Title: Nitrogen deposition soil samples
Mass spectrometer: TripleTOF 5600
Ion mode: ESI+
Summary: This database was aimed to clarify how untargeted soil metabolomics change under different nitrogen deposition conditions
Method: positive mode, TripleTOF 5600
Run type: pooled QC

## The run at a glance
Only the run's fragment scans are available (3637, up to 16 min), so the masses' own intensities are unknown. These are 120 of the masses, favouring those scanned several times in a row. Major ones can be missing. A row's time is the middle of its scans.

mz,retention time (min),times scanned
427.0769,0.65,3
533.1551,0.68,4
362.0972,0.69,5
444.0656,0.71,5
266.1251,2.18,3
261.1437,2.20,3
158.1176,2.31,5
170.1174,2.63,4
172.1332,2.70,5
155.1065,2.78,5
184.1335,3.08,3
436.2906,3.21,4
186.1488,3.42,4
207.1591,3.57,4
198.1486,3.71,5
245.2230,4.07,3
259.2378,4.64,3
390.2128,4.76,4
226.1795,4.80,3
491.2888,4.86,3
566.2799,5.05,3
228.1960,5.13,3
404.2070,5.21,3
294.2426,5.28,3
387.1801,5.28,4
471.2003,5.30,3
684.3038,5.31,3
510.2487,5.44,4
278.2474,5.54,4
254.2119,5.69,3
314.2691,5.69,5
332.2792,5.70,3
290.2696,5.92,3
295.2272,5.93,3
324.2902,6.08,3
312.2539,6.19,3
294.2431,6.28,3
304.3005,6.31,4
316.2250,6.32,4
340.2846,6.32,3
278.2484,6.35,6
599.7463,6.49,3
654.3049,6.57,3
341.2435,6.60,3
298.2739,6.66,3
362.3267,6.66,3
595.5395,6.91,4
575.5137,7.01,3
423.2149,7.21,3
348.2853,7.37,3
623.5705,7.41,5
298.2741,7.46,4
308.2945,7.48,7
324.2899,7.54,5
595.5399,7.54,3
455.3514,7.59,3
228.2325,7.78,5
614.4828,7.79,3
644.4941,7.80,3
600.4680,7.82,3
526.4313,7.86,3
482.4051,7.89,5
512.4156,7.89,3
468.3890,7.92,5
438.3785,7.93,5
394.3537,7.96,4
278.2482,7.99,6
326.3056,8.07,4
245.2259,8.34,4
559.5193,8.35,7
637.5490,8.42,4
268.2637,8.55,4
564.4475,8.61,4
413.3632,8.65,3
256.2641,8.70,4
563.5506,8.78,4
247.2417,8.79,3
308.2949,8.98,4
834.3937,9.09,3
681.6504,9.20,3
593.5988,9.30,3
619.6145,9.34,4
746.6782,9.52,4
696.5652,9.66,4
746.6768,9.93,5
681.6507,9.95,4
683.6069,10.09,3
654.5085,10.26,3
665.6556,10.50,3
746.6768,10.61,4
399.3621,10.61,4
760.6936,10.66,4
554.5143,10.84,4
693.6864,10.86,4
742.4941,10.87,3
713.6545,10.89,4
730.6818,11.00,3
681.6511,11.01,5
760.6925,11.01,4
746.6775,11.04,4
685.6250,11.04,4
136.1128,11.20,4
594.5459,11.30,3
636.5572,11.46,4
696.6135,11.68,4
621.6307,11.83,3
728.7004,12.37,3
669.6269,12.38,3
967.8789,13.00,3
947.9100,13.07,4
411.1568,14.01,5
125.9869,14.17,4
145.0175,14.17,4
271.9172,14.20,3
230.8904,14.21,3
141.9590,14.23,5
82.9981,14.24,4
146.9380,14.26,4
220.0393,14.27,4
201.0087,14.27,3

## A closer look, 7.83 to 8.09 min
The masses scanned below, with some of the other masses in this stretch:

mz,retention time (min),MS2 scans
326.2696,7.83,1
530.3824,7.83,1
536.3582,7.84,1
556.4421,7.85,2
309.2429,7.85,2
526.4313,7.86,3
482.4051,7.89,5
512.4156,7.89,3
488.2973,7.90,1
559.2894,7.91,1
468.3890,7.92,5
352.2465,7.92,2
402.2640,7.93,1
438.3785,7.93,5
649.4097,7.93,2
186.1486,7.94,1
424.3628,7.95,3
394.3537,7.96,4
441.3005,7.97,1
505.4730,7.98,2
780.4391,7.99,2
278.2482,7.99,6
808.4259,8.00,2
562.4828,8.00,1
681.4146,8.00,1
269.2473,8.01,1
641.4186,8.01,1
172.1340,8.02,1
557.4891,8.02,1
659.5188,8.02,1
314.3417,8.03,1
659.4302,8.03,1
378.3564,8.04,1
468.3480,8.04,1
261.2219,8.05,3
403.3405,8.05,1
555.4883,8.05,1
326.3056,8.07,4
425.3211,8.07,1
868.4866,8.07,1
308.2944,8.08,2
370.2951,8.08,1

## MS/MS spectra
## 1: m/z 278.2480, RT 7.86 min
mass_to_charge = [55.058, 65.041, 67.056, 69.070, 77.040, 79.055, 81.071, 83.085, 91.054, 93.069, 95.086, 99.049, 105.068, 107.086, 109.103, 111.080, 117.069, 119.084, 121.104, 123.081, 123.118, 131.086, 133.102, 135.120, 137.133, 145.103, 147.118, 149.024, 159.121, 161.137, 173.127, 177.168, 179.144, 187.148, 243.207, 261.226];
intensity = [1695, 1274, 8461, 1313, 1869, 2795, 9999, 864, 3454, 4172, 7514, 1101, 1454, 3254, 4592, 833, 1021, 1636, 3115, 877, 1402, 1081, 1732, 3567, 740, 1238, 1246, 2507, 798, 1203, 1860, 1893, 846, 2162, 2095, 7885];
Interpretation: Ion formula C18H32NO+; adduct and structure open. This scan alone may not settle the call.

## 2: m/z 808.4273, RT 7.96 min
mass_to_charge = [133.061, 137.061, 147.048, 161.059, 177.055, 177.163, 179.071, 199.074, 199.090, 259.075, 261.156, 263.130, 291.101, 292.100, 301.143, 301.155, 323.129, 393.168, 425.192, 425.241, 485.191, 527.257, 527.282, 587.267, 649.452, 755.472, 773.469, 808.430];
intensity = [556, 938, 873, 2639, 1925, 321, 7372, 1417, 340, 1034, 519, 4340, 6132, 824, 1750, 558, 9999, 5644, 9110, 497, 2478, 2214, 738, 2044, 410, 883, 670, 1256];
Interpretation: Best ion formula, uncertain: C45H62NO12+.
Annotated peaks:
808.430: C45H62NO12+ (precursor)
587.267: C35H39O8+
485.191: C22H31NO11+•
425.192: C32H25O+
393.168: C24H25O5+
323.129: C20H19O4+
301.143: C18H21O4+
291.101: C19H15O3+
259.075: C18H11O2+
199.074: C13H11O2+
179.071: C10H11O3+
177.055: C10H9O3+
161.059: C10H9O2+
137.061: C8H9O2+

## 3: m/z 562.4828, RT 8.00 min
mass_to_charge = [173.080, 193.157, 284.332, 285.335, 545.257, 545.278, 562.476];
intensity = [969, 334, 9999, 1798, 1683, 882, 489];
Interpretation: Candidate ion formulas, none certain: C35H64NO4+ 0.57. Assuming C35H64NO4+: fragments: 284.332 C19H42N+, 173.080 C8H13O4+.

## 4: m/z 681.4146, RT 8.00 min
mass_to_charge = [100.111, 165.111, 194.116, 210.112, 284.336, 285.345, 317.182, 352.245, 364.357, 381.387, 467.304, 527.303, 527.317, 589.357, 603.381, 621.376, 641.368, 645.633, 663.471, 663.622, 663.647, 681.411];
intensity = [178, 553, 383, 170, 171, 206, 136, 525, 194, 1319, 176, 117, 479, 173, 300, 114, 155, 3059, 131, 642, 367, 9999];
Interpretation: Best ion formula, uncertain: C42H58NaO6+. This ion alone may not settle the call.

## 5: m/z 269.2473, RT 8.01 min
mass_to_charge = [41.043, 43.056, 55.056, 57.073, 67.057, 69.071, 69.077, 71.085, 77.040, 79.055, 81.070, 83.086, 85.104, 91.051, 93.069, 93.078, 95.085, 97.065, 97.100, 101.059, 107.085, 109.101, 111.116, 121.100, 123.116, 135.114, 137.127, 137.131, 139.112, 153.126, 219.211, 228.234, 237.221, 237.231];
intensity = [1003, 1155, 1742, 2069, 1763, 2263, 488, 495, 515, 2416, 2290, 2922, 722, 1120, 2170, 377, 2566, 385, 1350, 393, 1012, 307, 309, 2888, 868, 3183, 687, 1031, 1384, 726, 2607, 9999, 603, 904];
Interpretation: Ion formula C17H33O2+; adduct and structure open.

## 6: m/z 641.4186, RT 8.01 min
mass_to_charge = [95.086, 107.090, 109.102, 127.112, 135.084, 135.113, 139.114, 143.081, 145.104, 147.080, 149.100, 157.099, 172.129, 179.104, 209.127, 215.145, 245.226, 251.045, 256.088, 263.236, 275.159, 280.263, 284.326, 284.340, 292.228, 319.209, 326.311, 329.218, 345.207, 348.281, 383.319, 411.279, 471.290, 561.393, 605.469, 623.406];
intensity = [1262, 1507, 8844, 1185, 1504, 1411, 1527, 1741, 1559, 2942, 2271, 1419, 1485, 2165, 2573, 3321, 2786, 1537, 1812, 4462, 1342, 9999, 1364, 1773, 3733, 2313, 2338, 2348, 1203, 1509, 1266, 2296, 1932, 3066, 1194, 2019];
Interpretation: Best ion formula, uncertain: C42H57O5+. This ion alone may not settle the call.

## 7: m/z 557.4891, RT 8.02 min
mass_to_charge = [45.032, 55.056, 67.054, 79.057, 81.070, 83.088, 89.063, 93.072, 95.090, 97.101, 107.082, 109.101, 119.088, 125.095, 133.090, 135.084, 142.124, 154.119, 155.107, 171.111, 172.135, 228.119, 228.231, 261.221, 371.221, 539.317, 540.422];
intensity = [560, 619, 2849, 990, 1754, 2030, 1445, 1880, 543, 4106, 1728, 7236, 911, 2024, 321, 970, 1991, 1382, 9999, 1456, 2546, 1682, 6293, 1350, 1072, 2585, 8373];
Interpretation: Small ions: 155.107 C9H15O2+, 142.124 C8H16NO+, 97.101 C7H13+, 81.070 C6H9+, 67.054 C5H7+, 45.032 C2H5O+.

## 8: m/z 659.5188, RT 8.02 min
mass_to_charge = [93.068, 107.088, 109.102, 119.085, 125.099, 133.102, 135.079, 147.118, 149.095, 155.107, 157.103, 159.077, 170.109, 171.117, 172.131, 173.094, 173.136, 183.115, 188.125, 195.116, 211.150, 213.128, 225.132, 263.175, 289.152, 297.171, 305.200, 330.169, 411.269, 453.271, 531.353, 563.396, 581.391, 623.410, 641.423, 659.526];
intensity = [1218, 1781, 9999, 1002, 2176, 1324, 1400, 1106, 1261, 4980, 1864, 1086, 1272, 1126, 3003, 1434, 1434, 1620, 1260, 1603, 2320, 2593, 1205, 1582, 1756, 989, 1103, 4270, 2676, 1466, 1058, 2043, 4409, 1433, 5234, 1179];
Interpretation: Best ion formula, uncertain: C36H71N2O8+. This ion alone may not settle the call.

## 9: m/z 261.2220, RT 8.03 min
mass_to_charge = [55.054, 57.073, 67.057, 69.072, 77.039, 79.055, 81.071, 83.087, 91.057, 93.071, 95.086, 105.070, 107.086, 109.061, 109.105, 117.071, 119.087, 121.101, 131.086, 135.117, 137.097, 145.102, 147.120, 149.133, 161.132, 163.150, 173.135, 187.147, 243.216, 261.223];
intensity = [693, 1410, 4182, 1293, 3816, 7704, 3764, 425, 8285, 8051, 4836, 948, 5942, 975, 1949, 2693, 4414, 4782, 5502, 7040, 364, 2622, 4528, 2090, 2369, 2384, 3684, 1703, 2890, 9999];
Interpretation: Ion formula C18H29O+; adduct and structure open.
Annotated peaks:
261.223: C18H29O+ (precursor)
161.132: C12H17+
149.133: C11H17+
145.102: C11H13+
137.097: C9H13O+
135.117: C10H15+
131.086: C10H11+
121.101: C9H13+
117.071: C9H9+
107.086: C8H11+
105.070: C8H9+
95.086: C7H11+
93.071: C7H9+
83.087: C6H11+
81.071: C6H9+
79.055: C6H7+
77.039: C6H5+
55.054: C4H7+

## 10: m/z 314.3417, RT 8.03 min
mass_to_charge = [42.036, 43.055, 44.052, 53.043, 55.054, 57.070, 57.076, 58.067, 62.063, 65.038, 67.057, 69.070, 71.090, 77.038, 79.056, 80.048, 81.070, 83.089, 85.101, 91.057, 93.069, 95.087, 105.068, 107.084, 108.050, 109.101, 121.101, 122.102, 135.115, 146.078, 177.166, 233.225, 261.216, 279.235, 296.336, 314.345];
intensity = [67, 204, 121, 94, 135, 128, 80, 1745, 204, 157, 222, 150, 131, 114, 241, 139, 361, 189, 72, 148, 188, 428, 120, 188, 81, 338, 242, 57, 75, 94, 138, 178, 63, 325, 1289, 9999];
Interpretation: Small ions: 109.101 C8H13+, 81.070 C6H9+, 69.070 C5H9+, 57.070 C4H9+, 55.054 C4H7+, 43.055 C3H7+.

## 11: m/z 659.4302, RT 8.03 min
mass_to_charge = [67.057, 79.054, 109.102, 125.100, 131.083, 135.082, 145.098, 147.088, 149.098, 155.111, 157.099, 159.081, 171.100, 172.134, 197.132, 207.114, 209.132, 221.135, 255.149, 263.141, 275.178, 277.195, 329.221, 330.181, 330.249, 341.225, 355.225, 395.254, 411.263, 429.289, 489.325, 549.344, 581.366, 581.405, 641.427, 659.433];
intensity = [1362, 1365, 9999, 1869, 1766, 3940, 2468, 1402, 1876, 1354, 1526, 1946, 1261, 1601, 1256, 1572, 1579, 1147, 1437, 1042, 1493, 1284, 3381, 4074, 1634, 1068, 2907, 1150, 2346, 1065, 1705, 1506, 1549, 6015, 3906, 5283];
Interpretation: Tentatively Fucoxanthin, CC(=O)OC1CC(C)(C)C(=C=CC(C)=CC=CC(C)=CC=CC=C(C)C=CC=C(C)C(=O)CC23OC2(C)CC(O)CC3(C)C)C(C)(O)C1 (C42H58O6, [M+H]+).

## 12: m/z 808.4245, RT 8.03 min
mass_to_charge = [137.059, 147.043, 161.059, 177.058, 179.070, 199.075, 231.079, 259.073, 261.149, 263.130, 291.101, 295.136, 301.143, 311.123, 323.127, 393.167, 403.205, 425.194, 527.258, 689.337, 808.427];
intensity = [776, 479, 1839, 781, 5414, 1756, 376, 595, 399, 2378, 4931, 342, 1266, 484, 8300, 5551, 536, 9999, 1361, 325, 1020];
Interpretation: Best ion formula, uncertain: C45H62NO12+.
Annotated peaks:
808.427: C45H62NO12+ (precursor)
425.194: C25H29O6+
403.205: C30H27O+
323.127: C20H19O4+
301.143: C18H21O4+
291.101: C19H15O3+
263.130: C18H17NO+•
199.075: C13H11O2+
179.070: C10H11O3+
161.059: C10H9O2+
137.059: C8H9O2+

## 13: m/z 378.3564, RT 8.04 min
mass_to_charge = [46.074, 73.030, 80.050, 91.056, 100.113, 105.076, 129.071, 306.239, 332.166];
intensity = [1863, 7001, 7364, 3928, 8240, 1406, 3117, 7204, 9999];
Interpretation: Small ions: 129.071 C10H9+, 80.050 C5H6N+.

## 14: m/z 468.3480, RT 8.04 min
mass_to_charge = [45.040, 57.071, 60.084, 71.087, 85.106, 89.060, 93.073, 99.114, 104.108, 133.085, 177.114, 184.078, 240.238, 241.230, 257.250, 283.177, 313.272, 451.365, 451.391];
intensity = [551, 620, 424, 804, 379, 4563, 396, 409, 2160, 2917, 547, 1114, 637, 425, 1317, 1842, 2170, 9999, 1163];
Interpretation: Best ion formula, uncertain: C23H51NO6P+. This scan alone may not settle the call.

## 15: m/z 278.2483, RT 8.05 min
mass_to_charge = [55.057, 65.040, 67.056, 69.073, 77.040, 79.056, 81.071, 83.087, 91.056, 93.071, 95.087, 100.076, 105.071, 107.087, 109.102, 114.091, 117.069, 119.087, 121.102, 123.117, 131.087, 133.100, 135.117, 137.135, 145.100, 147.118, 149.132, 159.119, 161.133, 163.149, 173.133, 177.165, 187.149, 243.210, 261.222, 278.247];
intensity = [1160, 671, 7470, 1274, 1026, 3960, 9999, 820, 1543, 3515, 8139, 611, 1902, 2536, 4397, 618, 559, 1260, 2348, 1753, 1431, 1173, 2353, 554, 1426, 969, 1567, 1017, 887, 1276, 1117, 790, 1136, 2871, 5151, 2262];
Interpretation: Ion formula C18H32NO+; adduct and structure open.
Annotated peaks:
278.247: C18H32NO+ (precursor)
261.222: C18H29O+
243.210: C18H27+
177.165: C13H21+
163.149: C12H19+
161.133: C12H17+
149.132: C11H17+
147.118: C11H15+
145.100: C11H13+
135.117: C10H15+
133.100: C10H13+
131.087: C10H11+
123.117: C9H15+
121.102: C9H13+
117.069: C9H9+
114.091: C6H12NO+
109.102: C8H13+
107.087: C8H11+
105.071: C8H9+
100.076: C5H10NO+
95.087: C7H11+
83.087: C6H11+

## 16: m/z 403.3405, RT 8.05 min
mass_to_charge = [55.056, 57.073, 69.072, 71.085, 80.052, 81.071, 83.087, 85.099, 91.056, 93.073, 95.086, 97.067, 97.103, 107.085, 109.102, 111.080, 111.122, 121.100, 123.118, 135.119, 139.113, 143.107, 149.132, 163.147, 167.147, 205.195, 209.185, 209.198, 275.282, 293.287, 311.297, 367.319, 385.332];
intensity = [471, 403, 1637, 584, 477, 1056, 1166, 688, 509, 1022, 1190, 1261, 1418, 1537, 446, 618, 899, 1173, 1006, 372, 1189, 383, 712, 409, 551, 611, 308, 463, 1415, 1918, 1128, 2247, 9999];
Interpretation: Tentatively the lipid MG 20:0;O (C23H46O5, [M+H]+).
Annotated peaks:
385.332: C23H45O4+
367.319: C23H43O3+
205.195: C15H25+
163.147: C12H19+
149.132: C11H17+
139.113: C9H15O+
123.118: C9H15+
121.100: C9H13+
111.080: C7H11O+
109.102: C8H13+
107.085: C8H11+
95.086: C7H11+
81.071: C6H9+
71.085: C5H11+

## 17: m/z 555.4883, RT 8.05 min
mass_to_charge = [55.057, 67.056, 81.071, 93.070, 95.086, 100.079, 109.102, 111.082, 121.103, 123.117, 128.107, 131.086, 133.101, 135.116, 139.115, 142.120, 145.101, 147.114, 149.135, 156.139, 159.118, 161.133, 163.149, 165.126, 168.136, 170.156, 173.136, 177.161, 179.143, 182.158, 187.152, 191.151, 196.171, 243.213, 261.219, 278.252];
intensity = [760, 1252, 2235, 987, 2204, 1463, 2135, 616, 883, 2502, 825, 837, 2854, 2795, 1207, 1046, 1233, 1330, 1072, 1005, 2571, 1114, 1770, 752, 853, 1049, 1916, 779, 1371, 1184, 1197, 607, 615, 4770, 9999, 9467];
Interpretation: Best ion formula, uncertain: C36H63N2O2+. This scan alone may not settle the call.

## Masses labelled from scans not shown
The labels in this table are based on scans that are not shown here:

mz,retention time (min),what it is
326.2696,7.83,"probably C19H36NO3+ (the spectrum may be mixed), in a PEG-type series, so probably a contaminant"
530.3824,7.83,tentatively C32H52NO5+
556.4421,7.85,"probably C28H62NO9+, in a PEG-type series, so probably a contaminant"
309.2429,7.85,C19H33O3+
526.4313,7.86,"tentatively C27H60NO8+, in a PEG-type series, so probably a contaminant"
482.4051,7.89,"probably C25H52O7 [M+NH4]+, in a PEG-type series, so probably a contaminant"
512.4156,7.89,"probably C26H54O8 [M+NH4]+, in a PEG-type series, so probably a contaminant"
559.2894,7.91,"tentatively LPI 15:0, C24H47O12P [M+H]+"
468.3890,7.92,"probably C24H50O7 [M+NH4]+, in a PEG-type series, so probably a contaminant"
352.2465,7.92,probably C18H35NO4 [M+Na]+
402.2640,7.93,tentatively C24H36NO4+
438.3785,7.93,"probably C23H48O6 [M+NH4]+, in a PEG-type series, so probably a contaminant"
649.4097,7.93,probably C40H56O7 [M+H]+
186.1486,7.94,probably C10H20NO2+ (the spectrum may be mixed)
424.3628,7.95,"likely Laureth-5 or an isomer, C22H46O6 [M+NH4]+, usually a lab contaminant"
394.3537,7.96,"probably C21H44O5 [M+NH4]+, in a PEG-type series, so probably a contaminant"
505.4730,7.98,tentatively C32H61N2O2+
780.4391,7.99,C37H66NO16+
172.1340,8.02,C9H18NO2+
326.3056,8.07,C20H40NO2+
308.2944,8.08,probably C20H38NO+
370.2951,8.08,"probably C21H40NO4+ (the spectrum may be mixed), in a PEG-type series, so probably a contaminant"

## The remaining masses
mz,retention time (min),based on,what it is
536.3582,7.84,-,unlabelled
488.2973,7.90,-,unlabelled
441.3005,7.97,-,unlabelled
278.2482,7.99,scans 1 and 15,probably C18H32NO+
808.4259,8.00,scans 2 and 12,tentatively C45H62NO12+
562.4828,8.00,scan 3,unlabelled
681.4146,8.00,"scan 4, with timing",probably [M+Na]+ of the molecule that gives 659.4302 (tentatively Fucoxanthin)
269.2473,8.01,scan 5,probably C17H33O2+
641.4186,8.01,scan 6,tentatively C42H57O5+
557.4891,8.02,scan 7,unlabelled
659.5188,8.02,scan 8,tentatively C36H71N2O8+
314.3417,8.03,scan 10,unlabelled
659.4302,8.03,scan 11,"tentatively Fucoxanthin, C42H58O6 [M+H]+"
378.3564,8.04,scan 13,unlabelled
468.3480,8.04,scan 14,tentatively C23H51NO6P+
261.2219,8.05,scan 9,C18H29O+
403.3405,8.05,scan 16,"tentatively MG 20:0;O, C23H46O5 [M+H]+"
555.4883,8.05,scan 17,tentatively C36H63N2O2+
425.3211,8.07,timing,probably [M+Na]+ of the molecule that gives 403.3405 (tentatively MG 20:0;O)
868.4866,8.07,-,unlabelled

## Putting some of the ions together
- At 8.03 min, 2 masses probably come from one molecule, tentatively Fucoxanthin (C42H58O6): 659.4302 [M+H]+ and 681.4146 [M+Na]+.
- At 8.05 min, 2 masses probably come from one molecule, tentatively MG 20:0;O (C23H46O5): 403.3405 [M+H]+ and 425.3211 [M+Na]+.